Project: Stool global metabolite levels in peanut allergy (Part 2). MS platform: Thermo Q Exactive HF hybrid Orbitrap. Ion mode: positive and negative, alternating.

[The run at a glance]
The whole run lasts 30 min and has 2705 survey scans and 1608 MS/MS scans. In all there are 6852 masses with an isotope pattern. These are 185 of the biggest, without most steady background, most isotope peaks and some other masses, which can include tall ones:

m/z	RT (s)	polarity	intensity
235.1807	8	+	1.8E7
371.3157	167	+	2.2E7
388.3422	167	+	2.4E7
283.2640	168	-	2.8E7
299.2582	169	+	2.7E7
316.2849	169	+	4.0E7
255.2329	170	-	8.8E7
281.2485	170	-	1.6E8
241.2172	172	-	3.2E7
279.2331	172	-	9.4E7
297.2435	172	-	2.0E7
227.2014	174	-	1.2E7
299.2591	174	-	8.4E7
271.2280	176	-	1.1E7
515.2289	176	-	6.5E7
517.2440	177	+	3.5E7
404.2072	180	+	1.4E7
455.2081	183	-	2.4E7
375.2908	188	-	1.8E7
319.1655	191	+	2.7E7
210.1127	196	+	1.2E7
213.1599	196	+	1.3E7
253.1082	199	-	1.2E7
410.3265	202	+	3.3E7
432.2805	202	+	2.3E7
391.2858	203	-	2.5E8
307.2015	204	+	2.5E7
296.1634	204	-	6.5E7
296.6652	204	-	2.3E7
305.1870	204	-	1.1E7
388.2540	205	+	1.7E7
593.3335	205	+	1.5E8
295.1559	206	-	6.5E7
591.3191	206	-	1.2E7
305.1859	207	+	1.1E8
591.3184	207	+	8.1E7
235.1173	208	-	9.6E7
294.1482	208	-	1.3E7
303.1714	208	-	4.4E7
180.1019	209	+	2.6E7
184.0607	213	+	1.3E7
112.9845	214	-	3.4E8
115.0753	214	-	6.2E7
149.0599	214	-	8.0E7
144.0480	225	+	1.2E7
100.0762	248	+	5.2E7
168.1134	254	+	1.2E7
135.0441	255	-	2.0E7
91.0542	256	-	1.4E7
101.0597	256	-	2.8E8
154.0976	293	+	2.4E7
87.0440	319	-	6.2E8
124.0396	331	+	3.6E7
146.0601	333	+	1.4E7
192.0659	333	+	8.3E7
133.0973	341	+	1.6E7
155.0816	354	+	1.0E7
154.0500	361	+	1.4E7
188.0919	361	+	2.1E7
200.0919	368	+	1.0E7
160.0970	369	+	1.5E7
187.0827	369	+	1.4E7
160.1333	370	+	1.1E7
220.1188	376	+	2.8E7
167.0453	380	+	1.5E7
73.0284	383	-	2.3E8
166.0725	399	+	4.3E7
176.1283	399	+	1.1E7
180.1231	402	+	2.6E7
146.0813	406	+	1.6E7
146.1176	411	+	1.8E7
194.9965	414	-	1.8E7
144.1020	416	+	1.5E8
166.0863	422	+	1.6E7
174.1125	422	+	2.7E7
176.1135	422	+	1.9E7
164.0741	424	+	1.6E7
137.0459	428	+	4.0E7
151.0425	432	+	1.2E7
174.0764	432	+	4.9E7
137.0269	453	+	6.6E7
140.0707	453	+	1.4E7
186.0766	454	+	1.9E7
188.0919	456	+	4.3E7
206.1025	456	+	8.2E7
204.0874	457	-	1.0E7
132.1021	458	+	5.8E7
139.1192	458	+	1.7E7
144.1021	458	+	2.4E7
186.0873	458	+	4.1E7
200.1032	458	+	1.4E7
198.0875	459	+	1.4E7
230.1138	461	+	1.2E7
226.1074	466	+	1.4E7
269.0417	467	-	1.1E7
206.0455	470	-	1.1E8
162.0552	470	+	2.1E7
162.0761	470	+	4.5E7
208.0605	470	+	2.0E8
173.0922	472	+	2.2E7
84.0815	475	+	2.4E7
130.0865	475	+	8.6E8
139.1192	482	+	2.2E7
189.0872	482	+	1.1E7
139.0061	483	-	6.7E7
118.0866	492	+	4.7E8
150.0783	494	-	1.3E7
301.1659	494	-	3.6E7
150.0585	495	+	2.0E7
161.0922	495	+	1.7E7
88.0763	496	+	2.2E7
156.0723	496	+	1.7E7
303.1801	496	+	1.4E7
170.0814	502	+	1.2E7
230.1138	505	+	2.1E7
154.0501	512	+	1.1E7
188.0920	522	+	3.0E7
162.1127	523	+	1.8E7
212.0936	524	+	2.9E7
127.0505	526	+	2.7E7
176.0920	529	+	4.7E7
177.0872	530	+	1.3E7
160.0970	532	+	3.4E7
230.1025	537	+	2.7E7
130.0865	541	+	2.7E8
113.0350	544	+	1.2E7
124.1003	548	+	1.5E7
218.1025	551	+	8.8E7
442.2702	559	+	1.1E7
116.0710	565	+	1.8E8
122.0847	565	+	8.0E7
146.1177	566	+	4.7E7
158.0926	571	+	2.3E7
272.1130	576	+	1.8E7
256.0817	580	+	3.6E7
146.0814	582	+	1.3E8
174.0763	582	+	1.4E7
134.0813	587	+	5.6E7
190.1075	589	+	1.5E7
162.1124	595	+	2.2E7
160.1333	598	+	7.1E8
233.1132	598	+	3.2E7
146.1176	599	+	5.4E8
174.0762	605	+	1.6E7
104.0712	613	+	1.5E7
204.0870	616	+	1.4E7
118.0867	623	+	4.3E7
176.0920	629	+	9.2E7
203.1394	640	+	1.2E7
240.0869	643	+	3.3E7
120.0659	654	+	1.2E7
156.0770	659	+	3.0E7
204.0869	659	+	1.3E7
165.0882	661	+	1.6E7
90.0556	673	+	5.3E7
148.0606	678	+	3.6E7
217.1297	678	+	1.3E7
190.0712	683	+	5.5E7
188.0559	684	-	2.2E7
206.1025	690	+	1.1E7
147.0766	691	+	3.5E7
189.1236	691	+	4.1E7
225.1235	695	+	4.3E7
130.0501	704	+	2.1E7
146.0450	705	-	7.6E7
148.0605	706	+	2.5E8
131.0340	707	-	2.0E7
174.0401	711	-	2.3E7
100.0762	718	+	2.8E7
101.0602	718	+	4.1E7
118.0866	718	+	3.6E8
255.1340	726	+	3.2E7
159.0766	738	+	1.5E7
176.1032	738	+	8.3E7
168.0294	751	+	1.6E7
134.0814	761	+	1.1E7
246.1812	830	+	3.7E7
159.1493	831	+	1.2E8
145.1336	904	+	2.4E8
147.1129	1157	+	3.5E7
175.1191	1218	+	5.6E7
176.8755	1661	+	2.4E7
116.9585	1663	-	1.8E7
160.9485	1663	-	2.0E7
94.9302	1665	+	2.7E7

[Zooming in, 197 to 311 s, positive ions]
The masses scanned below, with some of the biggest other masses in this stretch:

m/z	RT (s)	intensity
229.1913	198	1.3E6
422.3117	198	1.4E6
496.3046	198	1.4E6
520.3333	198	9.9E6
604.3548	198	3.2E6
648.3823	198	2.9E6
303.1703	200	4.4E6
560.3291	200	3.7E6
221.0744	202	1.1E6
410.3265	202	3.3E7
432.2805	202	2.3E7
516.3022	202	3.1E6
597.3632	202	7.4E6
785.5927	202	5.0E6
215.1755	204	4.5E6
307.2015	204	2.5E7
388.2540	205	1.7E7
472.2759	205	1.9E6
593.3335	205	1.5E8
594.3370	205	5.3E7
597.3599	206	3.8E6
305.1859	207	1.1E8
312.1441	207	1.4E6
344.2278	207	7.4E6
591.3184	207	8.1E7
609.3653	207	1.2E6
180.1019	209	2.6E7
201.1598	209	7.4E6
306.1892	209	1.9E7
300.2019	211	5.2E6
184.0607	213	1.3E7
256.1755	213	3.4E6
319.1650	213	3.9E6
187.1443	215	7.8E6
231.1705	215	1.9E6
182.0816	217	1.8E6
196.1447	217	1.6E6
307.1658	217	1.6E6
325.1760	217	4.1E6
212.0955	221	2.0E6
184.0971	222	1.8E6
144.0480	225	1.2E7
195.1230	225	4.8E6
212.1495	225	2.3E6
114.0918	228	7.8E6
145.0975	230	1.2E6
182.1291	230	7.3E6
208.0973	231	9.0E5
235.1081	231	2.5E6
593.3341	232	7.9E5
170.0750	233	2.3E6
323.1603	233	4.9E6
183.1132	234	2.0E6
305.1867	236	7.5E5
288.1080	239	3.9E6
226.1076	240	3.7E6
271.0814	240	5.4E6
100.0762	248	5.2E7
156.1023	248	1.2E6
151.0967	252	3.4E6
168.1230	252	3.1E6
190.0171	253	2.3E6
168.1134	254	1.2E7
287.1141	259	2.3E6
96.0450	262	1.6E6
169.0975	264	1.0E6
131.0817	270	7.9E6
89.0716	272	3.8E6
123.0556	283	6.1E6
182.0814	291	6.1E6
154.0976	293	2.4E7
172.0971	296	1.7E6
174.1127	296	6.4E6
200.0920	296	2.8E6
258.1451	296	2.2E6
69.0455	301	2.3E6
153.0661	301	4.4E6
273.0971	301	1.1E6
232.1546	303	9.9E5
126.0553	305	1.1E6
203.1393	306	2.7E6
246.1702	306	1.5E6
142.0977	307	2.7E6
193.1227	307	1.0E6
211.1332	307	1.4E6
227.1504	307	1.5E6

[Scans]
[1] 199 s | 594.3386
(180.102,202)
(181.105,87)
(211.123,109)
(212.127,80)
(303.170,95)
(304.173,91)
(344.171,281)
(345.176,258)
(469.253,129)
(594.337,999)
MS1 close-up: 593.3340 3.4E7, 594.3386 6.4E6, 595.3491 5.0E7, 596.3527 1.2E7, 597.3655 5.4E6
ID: Best ion formula, uncertain: C33H45N4O6+. What was isolated is the M+1 isotope of that ion.

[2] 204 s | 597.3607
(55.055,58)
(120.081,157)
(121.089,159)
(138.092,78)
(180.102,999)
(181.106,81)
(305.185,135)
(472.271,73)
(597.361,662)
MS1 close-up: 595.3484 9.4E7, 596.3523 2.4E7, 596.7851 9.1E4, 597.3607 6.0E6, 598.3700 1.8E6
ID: Fragments with one fitting formula: 138.092 C8H12NO+, 120.081 C8H10N+.

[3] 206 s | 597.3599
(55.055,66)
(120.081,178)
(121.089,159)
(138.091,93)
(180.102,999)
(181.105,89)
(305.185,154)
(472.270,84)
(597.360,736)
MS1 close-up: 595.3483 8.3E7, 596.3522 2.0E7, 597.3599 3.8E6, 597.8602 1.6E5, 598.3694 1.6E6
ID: Fragments with one fitting formula: 138.091 C8H12NO+, 120.081 C8H10N+.

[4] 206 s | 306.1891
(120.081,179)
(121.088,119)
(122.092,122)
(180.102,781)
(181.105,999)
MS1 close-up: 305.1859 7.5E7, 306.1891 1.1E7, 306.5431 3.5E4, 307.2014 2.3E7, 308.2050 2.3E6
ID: Best ion formula, uncertain: C17H25N2O3+. What was isolated is the M+1 isotope of that ion.

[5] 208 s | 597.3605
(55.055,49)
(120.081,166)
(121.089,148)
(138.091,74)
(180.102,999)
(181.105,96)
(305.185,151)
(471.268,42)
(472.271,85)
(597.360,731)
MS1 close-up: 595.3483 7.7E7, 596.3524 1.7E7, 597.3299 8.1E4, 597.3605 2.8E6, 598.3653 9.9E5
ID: Fragments with one fitting formula: 138.091 C8H12NO+, 120.081 C8H10N+.

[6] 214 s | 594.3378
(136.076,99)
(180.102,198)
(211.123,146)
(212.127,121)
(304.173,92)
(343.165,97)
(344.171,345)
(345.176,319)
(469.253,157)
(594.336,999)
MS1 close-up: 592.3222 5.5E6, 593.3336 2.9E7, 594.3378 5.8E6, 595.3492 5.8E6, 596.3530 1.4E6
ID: Best ion formula, uncertain: C33H45N4O6+. What was isolated is the M+1 isotope of that ion.

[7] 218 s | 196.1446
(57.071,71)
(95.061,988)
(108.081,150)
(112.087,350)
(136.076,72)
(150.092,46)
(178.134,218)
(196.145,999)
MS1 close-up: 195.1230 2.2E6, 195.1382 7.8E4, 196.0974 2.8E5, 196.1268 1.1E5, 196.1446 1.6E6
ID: Ion C10H18N3O+, likely [M+H]+ of C10H17N3O; structure open.
Assigned peaks:
  57.071 C4H9+
  95.061 C5H7N2+
  108.081 C7H10N+ (C3H8N2O lost)
  112.087 C5H10N3+ (C5H8O lost)
  136.076 C8H10NO+ (C2H8N2 lost)
  150.092 C9H12NO+ (CH6N2 lost)
  178.134 C10H16N3+ (H2O lost)
  196.145 precursor

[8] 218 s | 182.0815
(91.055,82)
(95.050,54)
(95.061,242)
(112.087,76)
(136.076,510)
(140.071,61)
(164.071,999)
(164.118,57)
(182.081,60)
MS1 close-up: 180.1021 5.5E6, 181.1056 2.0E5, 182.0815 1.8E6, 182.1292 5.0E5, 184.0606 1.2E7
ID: Ion formula C9H12NO3+; adduct and structure open.
Assigned peaks:
  91.055 C7H7+ (C2H5NO3 lost)
  95.050 C6H7O+ (C3H5NO2 lost)
  136.076 C8H10NO+ (CH2O2 lost)
  140.071 C7H10NO2+ (C2H2O lost)
  164.071 C9H10NO2+ (H2O lost)
  182.081 precursor

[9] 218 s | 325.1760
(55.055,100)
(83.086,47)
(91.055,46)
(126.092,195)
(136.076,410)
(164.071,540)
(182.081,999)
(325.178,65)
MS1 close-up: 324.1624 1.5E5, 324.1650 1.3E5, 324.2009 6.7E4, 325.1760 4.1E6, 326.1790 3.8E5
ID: Best ion formula, uncertain: C16H25N2O5+. This ion alone may not settle the call.
Assigned peaks:
  55.055 C4H7+
  83.086 C6H11+
  91.055 C7H7+
  126.092 C7H12NO+
  136.076 C8H10NO+
  164.071 C9H10NO2+
  182.081 C9H12NO3+
  325.178 precursor

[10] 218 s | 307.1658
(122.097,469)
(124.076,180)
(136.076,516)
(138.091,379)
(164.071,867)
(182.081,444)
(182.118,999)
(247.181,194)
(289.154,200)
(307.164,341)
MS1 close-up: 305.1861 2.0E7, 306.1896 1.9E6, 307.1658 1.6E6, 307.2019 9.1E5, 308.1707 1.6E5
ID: Best ion formula, uncertain: C16H23N2O4+.
Assigned peaks:
  122.097 C8H12N+
  124.076 C7H10NO+
  136.076 C8H10NO+
  138.091 C8H12NO+
  164.071 C9H10NO2+
  182.081 C9H12NO3+
  182.118 C10H16NO2+
  307.164 precursor

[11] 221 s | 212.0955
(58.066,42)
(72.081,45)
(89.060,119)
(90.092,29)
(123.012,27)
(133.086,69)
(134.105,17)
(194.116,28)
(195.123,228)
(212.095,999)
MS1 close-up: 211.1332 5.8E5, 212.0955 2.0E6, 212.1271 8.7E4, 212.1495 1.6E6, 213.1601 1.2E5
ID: Best ion formula, uncertain: C7H18NO4S+. The call may need more than this one scan.
Assigned peaks:
  58.066 C3H8N+
  72.081 C4H10N+
  89.060 C4H9O2+
  90.092 C4H12NO+
  123.012 C3H7O3S+ (C4H11NO lost)
  133.086 C6H13O3+ (CH5NOS lost)
  212.095 precursor

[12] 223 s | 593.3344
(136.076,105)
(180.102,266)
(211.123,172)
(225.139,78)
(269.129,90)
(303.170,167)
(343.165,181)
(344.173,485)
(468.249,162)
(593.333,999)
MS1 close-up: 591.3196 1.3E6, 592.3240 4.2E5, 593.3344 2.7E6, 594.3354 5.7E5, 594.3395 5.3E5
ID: Ion C33H45N4O6+, likely [M+H]+ of C33H44N4O6; structure open.
Chance of each structure for C33H44N4O6 [M+H]+:
  CCC1=C(C)C(CC2=NC(=Cc3[nH]c(CC4NC(=O)C(C)C4CC)c(C)c3CCC(=O)O)C(CCC(=O)O)=C2C)NC1=O (in silico), p=0.17
  none of these, p=0.83
Assigned peaks:
  136.076 C8H10NO+
  180.102 C10H14NO2+
  211.123 C14H15N2+
  225.139 C15H17N2+
  269.129 C16H17N2O2+
  303.170 C17H23N2O3+
  343.165 C19H23N2O4+
  344.173 C19H24N2O4+•
  468.249 C26H34N3O5+
  593.333 precursor

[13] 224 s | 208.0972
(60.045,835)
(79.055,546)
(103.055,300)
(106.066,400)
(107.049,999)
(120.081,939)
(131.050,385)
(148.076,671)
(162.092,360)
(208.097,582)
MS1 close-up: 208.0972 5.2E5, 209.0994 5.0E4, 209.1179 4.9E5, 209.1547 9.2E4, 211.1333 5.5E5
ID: [M+H]+ of C11H13NO3; best candidate, uncertain: 3-acetamido-3-phenylpropanoic acid, CC(=O)NC(CC(=O)O)c1ccccc1.
Chance of each structure for C11H13NO3 [M+H]+:
  3-acetamido-3-phenylpropanoic acid, CC(=O)NC(CC(=O)O)c1ccccc1, p=0.56
  none of these, p=0.44
Assigned peaks:
  60.045 C2H6NO+
  79.055 C6H7+
  103.055 C8H7+
  106.066 C7H8N+
  107.049 C7H7O+
  120.081 C8H10N+ (C3H4O3 lost)
  131.050 C9H7O+ (C2H7NO2 lost)
  148.076 C9H10NO+ (C2H4O2 lost)
  162.092 C10H12NO+ (CH2O2 lost)
  208.097 precursor

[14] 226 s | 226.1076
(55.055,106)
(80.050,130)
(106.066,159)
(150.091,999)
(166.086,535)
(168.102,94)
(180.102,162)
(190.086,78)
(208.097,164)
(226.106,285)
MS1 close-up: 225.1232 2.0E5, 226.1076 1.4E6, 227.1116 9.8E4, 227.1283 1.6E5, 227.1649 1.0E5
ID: Ion C11H16NO4+, likely [M+H]+ of C11H15NO4; structure open.
Chance of each structure for C11H15NO4 [M+H]+:
  O=C(O)CCCCn1cccc1C(=O)CO (in silico), p=0.12
  none of these, p=0.88
Assigned peaks:
  55.055 C4H7+
  80.050 C5H6N+
  106.066 C7H8N+
  150.091 C9H12NO+ (C2H4O3 lost)
  166.086 C9H12NO2+ (C2H4O2 lost)
  168.102 C9H14NO2+ (C2H2O2 lost)
  180.102 C10H14NO2+ (CH2O2 lost)
  190.086 C11H12NO2+ (2 H2O lost)
  208.097 C11H14NO3+ (H2O lost)
  226.106 precursor

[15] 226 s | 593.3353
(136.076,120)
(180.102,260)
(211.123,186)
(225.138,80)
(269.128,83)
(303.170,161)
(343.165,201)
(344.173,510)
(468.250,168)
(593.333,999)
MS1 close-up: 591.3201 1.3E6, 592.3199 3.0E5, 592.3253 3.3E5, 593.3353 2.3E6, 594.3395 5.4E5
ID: Ion C33H45N4O6+, likely [M+H]+ of C33H44N4O6; structure open.
Chance of each structure for C33H44N4O6 [M+H]+:
  CCC1=C(C)C(CC2=NC(=Cc3[nH]c(CC4NC(=O)C(C)C4CC)c(C)c3CCC(=O)O)C(CCC(=O)O)=C2C)NC1=O (in silico), p=0.17
  none of these, p=0.83
Assigned peaks:
  136.076 C8H10NO+
  180.102 C10H14NO2+
  211.123 C14H15N2+
  225.138 C15H17N2+
  269.128 C16H17N2O2+
  303.170 C17H23N2O3+
  343.165 C19H23N2O4+
  344.173 C19H24N2O4+•
  468.250 C26H34N3O5+
  593.333 precursor

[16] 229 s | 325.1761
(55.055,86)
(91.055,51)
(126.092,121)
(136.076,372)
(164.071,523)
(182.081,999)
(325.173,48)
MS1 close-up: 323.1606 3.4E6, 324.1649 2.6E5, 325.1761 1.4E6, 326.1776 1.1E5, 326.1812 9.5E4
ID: Best ion formula, uncertain: C16H25N2O5+. This ion alone may not settle the call.
Assigned peaks:
  55.055 C4H7+
  91.055 C7H7+
  126.092 C7H12NO+
  136.076 C8H10NO+
  164.071 C9H10NO2+
  182.081 C9H12NO3+
  325.173 precursor

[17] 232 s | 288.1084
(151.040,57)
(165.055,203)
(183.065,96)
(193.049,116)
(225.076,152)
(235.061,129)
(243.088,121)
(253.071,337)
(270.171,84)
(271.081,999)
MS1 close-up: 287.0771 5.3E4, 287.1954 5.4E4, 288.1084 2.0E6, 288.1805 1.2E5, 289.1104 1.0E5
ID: Ion C12H18NO7+, likely [M+NH4]+ of C12H14O7; structure open.
Assigned peaks:
  151.040 C8H7O3+
  165.055 C9H9O3+
  183.065 C9H11O4+
  193.049 C10H9O4+
  225.076 C11H13O5+ (CH5NO2 lost)
  235.061 C12H11O5+ (2 H2O + NH3 lost)
  243.088 C11H15O6+ (CH3NO lost)
  253.071 C12H13O6+ (H2O + NH3 lost)
  271.081 C12H15O7+ (NH3 lost)

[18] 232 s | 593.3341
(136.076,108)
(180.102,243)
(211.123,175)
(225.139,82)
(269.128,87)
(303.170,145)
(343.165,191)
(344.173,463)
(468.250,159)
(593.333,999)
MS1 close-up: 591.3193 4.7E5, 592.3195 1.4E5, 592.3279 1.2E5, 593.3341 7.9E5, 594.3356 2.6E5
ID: Best ion formula, uncertain: C33H45N4O6+.
Chance of each structure for C33H44N4O6 [M+H]+:
  CCC1=C(C)C(CC2=NC(=Cc3[nH]c(CC4NC(=O)C(C)C4CC)c(C)c3CCC(=O)O)C(CCC(=O)O)=C2C)NC1=O (in silico), p=0.17
  none of these, p=0.83
Assigned peaks:
  136.076 C8H10NO+
  180.102 C10H14NO2+
  211.123 C14H15N2+
  225.139 C15H17N2+
  269.128 C16H17N2O2+
  303.170 C17H23N2O3+
  343.165 C19H23N2O4+
  344.173 C19H24N2O4+•
  468.250 C26H34N3O5+
  593.333 precursor

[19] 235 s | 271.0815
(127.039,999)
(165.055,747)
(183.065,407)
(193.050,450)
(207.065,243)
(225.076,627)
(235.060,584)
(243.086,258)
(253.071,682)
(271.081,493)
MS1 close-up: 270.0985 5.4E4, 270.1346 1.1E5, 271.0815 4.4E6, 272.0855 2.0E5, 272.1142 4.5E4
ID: Comes out with scan 17, and the two masses fit one molecule, C12H14O7, as [M+NH4]+ there and [M+H]+ here. So this ion is probably C12H15O7+.
Assigned peaks:
  127.039 C6H7O3+
  165.055 C9H9O3+
  183.065 C9H11O4+ (C3H4O3 lost)
  193.050 C10H9O4+ (C2H6O3 lost)
  207.065 C11H11O4+ (CH2O2 + H2O lost)
  225.076 C11H13O5+ (CH2O2 lost)
  235.060 C12H11O5+ (2 H2O lost)
  243.086 C11H15O6+ (CO lost)
  253.071 C12H13O6+ (H2O lost)
  271.081 precursor

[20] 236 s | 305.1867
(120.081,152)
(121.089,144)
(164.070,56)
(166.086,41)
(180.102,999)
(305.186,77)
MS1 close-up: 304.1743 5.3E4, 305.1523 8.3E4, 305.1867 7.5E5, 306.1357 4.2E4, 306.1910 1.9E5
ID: Ion formula C17H25N2O3+; adduct and structure open. A better scan would help confirm this.
Assigned peaks:
  120.081 C8H10N+
  121.089 C8H11N+•
  164.070 C9H10NO2+
  166.086 C9H12NO2+
  180.102 C10H14NO2+
  305.186 precursor

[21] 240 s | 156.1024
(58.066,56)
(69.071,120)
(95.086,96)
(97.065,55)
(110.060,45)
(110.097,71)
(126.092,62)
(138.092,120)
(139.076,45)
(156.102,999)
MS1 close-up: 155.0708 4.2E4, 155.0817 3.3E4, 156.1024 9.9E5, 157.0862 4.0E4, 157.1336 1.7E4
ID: Ion C8H14NO2+, likely [M+H]+ of C8H13NO2; structure open.
Assigned peaks:
  58.066 C3H8N+ (C5H6O2 lost)
  69.071 C5H9+ (C3H5NO2 lost)
  95.086 C7H11+ (CH3NO2 lost)
  97.065 C6H9O+ (C2H5NO lost)
  110.060 C6H8NO+ (C2H6O lost)
  110.097 C7H12N+ (CH2O2 lost)
  126.092 C7H12NO+ (CH2O lost)
  138.092 C8H12NO+ (H2O lost)
  139.076 C8H11O2+ (NH3 lost)
  156.102 precursor

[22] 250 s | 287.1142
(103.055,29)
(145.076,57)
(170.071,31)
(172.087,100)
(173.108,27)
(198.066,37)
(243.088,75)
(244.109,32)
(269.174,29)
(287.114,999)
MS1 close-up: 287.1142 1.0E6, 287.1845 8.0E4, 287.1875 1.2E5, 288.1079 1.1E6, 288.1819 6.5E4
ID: Likely 10-(2-hydroxyethyl)-7,8-dimethylbenzo[g]pteridine-2,4-dione, Cc1cc2nc3c(=O)[nH]c(=O)nc-3n(CCO)c2cc1C (C14H14N4O3, [M+H]+).
Chance of each structure for C14H14N4O3 [M+H]+:
  10-(2-hydroxyethyl)-7,8-dimethylbenzo[g]pteridine-2,4-dione, Cc1cc2nc3c(=O)[nH]c(=O)nc-3n(CCO)c2cc1C, p=0.71
  10-(methoxymethyl)-7,8-dimethylbenzo[g]pteridine-2,4-dione, COCn1c2nc(=O)[nH]c(=O)c-2nc2cc(C)c(C)cc21, p=0.03
  none of these, p=0.26
Assigned peaks:
  103.055 C8H7+
  145.076 C9H9N2+
  170.071 C10H8N3+
  172.087 C10H10N3+
  173.108 C11H13N2+
  198.066 C11H8N3O+ (C3H7NO2 lost)
  243.088 C12H11N4O2+ (C2H4O lost)
  244.109 C13H14N3O2+ (HNCO lost)
  287.114 precursor

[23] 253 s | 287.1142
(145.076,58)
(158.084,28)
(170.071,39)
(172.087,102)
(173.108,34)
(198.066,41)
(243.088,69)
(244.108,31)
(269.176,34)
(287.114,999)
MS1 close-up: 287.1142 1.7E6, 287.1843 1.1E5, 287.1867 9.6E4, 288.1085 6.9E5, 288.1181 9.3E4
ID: Likely 10-(2-hydroxyethyl)-7,8-dimethylbenzo[g]pteridine-2,4-dione, Cc1cc2nc3c(=O)[nH]c(=O)nc-3n(CCO)c2cc1C (C14H14N4O3, [M+H]+).
Chance of each structure for C14H14N4O3 [M+H]+:
  10-(2-hydroxyethyl)-7,8-dimethylbenzo[g]pteridine-2,4-dione, Cc1cc2nc3c(=O)[nH]c(=O)nc-3n(CCO)c2cc1C, p=0.71
  10-(methoxymethyl)-7,8-dimethylbenzo[g]pteridine-2,4-dione, COCn1c2nc(=O)[nH]c(=O)c-2nc2cc(C)c(C)cc21, p=0.03
  none of these, p=0.26
Assigned peaks:
  145.076 C9H9N2+
  158.084 C10H10N2+•
  170.071 C10H8N3+
  172.087 C10H10N3+
  173.108 C11H13N2+
  198.066 C11H8N3O+ (C3H7NO2 lost)
  243.088 C12H11N4O2+ (C2H4O lost)
  244.108 C13H14N3O2+ (HNCO lost)
  287.114 precursor

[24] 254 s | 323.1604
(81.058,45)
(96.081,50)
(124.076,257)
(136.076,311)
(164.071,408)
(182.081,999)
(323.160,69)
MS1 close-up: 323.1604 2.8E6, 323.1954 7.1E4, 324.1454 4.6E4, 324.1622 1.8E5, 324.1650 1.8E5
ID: Best ion formula, uncertain: C16H23N2O5+.
Assigned peaks:
  96.081 C6H10N+
  124.076 C7H10NO+
  136.076 C8H10NO+
  164.071 C9H10NO2+
  182.081 C9H12NO3+
  323.160 precursor

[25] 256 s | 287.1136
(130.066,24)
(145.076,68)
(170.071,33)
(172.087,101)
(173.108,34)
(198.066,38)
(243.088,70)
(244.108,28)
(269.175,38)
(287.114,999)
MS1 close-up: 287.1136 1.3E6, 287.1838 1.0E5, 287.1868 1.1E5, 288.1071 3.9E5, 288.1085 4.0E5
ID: Likely 10-(2-hydroxyethyl)-7,8-dimethylbenzo[g]pteridine-2,4-dione, Cc1cc2nc3c(=O)[nH]c(=O)nc-3n(CCO)c2cc1C (C14H14N4O3, [M+H]+). Likely class: Pteridines and derivatives.
Chance of each structure for C14H14N4O3 [M+H]+:
  10-(2-hydroxyethyl)-7,8-dimethylbenzo[g]pteridine-2,4-dione, Cc1cc2nc3c(=O)[nH]c(=O)nc-3n(CCO)c2cc1C, p=0.71
  10-(methoxymethyl)-7,8-dimethylbenzo[g]pteridine-2,4-dione, COCn1c2nc(=O)[nH]c(=O)c-2nc2cc(C)c(C)cc21, p=0.03
  none of these, p=0.26
Assigned peaks:
  130.066 C9H8N+
  145.076 C9H9N2+
  170.071 C10H8N3+
  172.087 C10H10N3+
  173.108 C11H13N2+
  198.066 C11H8N3O+ (C3H7NO2 lost)
  243.088 C12H11N4O2+ (C2H4O lost)
  244.108 C13H14N3O2+ (HNCO lost)
  287.114 precursor

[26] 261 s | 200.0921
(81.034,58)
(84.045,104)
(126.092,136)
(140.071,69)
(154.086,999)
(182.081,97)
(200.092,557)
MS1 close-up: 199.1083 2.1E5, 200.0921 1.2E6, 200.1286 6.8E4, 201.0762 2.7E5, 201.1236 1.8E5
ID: Ion formula C9H14NO4+; adduct and structure open. Likely class: Carboxylic acids and derivatives.
Assigned peaks:
  81.034 C5H5O+
  84.045 C4H6NO+
  126.092 C7H12NO+ (C2H2O3 lost)
  140.071 C7H10NO2+ (C2H4O2 lost)
  154.086 C8H12NO2+ (CH2O2 lost)
  182.081 C9H12NO3+ (H2O lost)
  200.092 precursor

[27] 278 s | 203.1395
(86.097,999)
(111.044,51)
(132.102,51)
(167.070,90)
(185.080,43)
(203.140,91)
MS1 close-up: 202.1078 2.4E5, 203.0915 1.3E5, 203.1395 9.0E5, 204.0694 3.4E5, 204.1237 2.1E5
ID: Ion C9H19N2O3+, likely [M+H]+ of C9H18N2O3; structure open.
Chance of each structure for C9H18N2O3 [M+H]+:
  Ala-Ile, CCC(C)C(NC(=O)C(C)N)C(=O)O, p=0.23
  Ala-Leu, CC(C)CC(NC(=O)C(C)N)C(=O)O, p=0.04
  none of these, p=0.73
Assigned peaks:
  86.097 C5H12N+
  111.044 C6H7O2+
  132.102 C6H14NO2+ (C3H5NO lost)
  203.140 precursor

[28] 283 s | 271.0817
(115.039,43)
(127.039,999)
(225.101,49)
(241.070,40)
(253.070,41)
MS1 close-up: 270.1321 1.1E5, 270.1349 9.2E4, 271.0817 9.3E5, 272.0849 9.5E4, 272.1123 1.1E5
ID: This mass peaks at the same time as that of scan 17, and together they fit one molecule, C12H14O7, as [M+NH4]+ there and [M+H]+ here. That would make the ion C12H15O7+.
Assigned peaks:
  115.039 C5H7O3+
  127.039 C6H7O3+
  241.070 C11H13O6+ (CH2O lost)
  253.070 C12H13O6+ (H2O lost)

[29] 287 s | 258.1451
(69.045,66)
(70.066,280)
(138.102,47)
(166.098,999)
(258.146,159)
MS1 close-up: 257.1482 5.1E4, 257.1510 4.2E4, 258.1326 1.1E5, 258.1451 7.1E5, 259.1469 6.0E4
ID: Best formula C11H19N3O4 as [M+H]+; not identified further.
Assigned peaks:
  69.045 C3H5N2+
  70.066 C4H8N+
  138.102 C7H12N3+
  166.098 C8H12N3O+ (C3H8O3 lost)
  258.146 precursor

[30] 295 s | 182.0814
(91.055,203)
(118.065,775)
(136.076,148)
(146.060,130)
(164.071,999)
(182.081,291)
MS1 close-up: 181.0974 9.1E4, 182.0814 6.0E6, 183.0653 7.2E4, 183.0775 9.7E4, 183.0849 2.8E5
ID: Ion C9H12NO3+, likely [M+H]+ of C9H11NO3; structure open.
Chance of each structure for C9H11NO3 [M+H]+:
  Threo-3-Phenylserine, NC(C(=O)O)C(O)c1ccccc1, p=0.13
  none of these, p=0.87
Assigned peaks:
  91.055 C7H7+ (C2H5NO3 lost)
  118.065 C8H8N+ (CH2O2 + H2O lost)
  136.076 C8H10NO+ (CH2O2 lost)
  146.060 C9H8NO+ (2 H2O lost)
  164.071 C9H10NO2+ (H2O lost)
  182.081 precursor

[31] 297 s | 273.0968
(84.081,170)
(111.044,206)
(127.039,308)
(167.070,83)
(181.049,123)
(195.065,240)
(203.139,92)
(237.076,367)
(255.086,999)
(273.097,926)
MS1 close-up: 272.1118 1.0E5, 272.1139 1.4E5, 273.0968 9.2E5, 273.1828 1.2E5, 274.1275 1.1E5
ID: Ion C12H17O7+; neutral C12H16O7, RDBE 5; structure open.
Assigned peaks:
  111.044 C6H7O2+
  127.039 C6H7O3+
  167.070 C9H11O3+
  181.049 C9H9O4+ (C3H8O3 lost)
  195.065 C10H11O4+ (C2H6O3 lost)
  237.076 C12H13O5+ (2 H2O lost)
  255.086 C12H15O6+ (H2O lost)
  273.097 precursor

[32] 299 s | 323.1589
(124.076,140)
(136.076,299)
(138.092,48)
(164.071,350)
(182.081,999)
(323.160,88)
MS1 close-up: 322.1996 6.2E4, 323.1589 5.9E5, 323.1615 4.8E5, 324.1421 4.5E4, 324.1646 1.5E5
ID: Best ion formula, uncertain: C16H23N2O5+.
Assigned peaks:
  124.076 C7H10NO+
  136.076 C8H10NO+
  138.092 C8H12NO+
  164.071 C9H10NO2+
  182.081 C9H12NO3+
  323.160 precursor

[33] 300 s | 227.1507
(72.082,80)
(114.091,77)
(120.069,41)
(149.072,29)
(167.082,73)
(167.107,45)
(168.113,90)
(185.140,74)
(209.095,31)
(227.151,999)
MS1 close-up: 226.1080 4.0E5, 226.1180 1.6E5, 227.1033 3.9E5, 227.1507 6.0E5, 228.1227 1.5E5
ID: Ion C10H19N4O2+, likely [M+H]+ of C10H18N4O2; structure open. A better scan would help confirm this. The spectrum may be mixed.
Assigned peaks:
  72.082 C4H10N+
  114.091 C6H12NO+
  120.069 C7H8N2+•
  149.072 C8H9N2O+
  167.082 C8H11N2O2+ (C2H8N2 lost)
  168.113 C8H14N3O+ (C2H5NO lost)
  185.140 C8H17N4O+ (C2H2O lost)
  227.151 precursor

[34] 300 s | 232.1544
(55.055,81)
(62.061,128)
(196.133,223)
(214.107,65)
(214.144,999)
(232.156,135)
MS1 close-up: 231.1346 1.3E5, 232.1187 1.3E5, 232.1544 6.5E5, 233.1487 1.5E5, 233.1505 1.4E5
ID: Ion formula C11H22NO4+; adduct and structure open.
Assigned peaks:
  55.055 C4H7+
  62.061 C2H8NO+
  196.133 C11H18NO2+ (2 H2O lost)
  214.144 C11H20NO3+ (H2O lost)
  232.156 precursor

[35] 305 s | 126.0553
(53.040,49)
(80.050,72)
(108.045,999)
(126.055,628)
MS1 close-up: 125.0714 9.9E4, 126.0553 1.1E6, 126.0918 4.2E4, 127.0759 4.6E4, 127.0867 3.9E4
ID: Best ion formula, uncertain: C6H8NO2+. Possibly formed in the source.
Assigned peaks:
  53.040 C4H5+ (C2H3NO2 lost)
  80.050 C5H6N+ (CH2O2 lost)
  108.045 C6H6NO+ (H2O lost)
  126.055 precursor

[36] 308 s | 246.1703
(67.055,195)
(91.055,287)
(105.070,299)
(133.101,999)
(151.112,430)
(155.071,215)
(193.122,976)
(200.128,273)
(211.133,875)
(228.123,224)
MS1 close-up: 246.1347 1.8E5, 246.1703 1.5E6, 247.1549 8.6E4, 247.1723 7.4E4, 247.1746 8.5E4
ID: Ion formula C12H24NO4+; adduct and structure open.
Assigned peaks:
  67.055 C5H7+
  91.055 C7H7+
  105.070 C8H9+
  133.101 C10H13+
  151.112 C10H15O+
  193.122 C12H17O2+ (2 H2O + NH3 lost)
  200.128 C10H18NO3+ (C2H6O lost)
  211.133 C12H19O3+ (H2O + NH3 lost)

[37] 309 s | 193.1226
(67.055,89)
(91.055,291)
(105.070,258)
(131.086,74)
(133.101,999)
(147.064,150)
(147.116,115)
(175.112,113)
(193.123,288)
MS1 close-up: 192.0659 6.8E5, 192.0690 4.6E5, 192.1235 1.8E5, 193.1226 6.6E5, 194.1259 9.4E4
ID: Elutes with scan 36, and together they fit one molecule, C12H20O4, as [M+NH4]+ there and [M+H-2H2O]+ here. Going by this scan only: Likely Jasmonic acid, CCC=CCC1C(=O)CCC1CC(=O)O (C12H18O3, [M+H-H2O]+).
Chance of each structure for C12H18O3 [M+H-H2O]+:
  Jasmonic acid, CCC=CCC1C(=O)CCC1CC(=O)O, p=0.74
  none of these, p=0.26
Assigned peaks:
  67.055 C5H7+
  91.055 C7H7+
  105.070 C8H9+ (C4H8O2 lost)
  131.086 C10H11+ (C2H6O2 lost)
  133.101 C10H13+ (C2H4O2 lost)
  147.116 C11H15+ (CH2O2 lost)
  175.112 C12H15O+ (H2O lost)
  193.123 precursor

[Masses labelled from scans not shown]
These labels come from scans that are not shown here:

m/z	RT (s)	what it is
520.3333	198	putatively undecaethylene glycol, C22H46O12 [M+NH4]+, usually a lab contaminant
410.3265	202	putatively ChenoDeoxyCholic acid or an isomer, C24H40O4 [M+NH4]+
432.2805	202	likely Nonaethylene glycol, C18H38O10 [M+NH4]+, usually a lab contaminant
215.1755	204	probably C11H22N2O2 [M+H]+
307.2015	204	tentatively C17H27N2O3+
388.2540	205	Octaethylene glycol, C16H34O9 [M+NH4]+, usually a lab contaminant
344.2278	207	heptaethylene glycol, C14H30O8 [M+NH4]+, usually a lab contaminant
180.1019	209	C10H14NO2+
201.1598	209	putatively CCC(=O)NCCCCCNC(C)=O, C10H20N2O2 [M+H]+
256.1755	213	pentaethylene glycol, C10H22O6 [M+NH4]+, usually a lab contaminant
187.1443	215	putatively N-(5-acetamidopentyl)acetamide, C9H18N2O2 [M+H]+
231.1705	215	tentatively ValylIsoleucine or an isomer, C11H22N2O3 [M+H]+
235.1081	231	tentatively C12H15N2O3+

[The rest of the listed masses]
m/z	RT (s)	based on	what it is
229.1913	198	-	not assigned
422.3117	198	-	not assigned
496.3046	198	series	probably an ethoxylated polymer, in a series with steps of C2H4O
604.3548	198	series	probably an ethoxylated polymer, in a series with steps of C2H4O
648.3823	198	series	probably an ethoxylated polymer, in a series with steps of C2H4O
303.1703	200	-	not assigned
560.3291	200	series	probably an ethoxylated polymer, in a series with steps of C2H4O
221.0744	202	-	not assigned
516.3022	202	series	probably an ethoxylated polymer, in a series with steps of C2H4O
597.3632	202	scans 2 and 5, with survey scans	probably an isotope peak of 595.3486
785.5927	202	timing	probably [2M+H]+ of the molecule that gives 410.3265 (putatively ChenoDeoxyCholic acid or an isomer)
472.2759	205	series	probably an ethoxylated polymer, in a series with steps of C2H4O
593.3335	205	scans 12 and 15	probably C33H44N4O6 [M+H]+
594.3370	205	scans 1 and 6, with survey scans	probably an isotope peak of 593.3335
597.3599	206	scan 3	not assigned
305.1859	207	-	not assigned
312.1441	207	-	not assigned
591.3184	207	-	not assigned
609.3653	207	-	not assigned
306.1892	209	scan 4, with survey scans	probably an isotope peak of 305.1859
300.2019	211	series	probably an ethoxylated polymer, in a series with steps of C2H4O
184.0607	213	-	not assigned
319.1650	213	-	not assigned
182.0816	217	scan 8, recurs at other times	C9H12NO3+ (perhaps background, or a peak's tail)
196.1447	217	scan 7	probably C10H17N3O [M+H]+
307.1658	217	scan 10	tentatively C16H23N2O4+
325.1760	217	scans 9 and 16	tentatively C16H25N2O5+
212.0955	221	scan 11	tentatively C7H18NO4S+
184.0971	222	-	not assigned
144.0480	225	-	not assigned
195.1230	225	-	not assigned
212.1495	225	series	probably an ethoxylated polymer, in a series with steps of C2H4O
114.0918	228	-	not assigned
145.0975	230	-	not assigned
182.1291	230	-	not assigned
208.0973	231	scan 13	tentatively 3-acetamido-3-phenylpropanoic acid, C11H13NO3 [M+H]+
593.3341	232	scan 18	tentatively C33H45N4O6+
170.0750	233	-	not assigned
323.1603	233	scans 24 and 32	tentatively C16H23N2O5+
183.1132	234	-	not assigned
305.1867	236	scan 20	probably C17H25N2O3+
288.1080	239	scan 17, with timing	probably [M+NH4]+ of the molecule that gives 271.0814 (C12H14O7)
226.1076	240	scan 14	probably C11H15NO4 [M+H]+
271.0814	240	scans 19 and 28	probably C12H14O7 [M+H]+
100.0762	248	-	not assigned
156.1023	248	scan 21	probably C8H13NO2 [M+H]+
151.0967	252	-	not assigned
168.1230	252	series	probably an ethoxylated polymer, in a series with steps of C2H4O
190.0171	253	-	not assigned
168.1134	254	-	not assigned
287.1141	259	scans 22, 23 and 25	likely 10-(2-hydroxyethyl)-7,8-dimethylbenzo[g]pteridine-2,4-dione, C14H14N4O3 [M+H]+
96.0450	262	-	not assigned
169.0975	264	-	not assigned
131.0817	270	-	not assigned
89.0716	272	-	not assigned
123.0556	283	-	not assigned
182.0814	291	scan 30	probably C9H11NO3 [M+H]+
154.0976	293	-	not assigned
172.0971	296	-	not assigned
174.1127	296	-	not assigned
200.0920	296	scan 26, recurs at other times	C9H14NO4+ (perhaps background, or a peak's tail)
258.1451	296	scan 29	probably C11H19N3O4 [M+H]+
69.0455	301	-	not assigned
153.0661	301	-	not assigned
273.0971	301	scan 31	C12H17O7+
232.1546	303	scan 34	C11H22NO4+
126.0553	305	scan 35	tentatively C6H8NO2+
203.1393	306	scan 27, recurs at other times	probably C9H18N2O3 [M+H]+ (perhaps background, or a peak's tail)
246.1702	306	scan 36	C12H24NO4+
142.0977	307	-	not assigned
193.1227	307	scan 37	likely Jasmonic acid, C12H18O3 [M+H-H2O]+
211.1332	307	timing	probably [M+H]+ of the molecule that gives 193.1227 (likely Jasmonic acid)
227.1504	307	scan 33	probably C10H18N4O2 [M+H]+ (the spectrum may be mixed)

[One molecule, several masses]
- At 202 s, 2 masses probably come from one molecule, putatively ChenoDeoxyCholic acid or an isomer (C24H40O4): 410.3265 [M+NH4]+ and 785.5927 [2M+H]+.
- At 240 s, 2 masses probably come from one molecule, C12H14O7: 271.0814 [M+H]+ and 288.1080 [M+NH4]+.
- At 307 s, 2 masses probably come from one molecule, likely Jasmonic acid (C12H18O3): 193.1227 [M+H-H2O]+ and 211.1332 [M+H]+.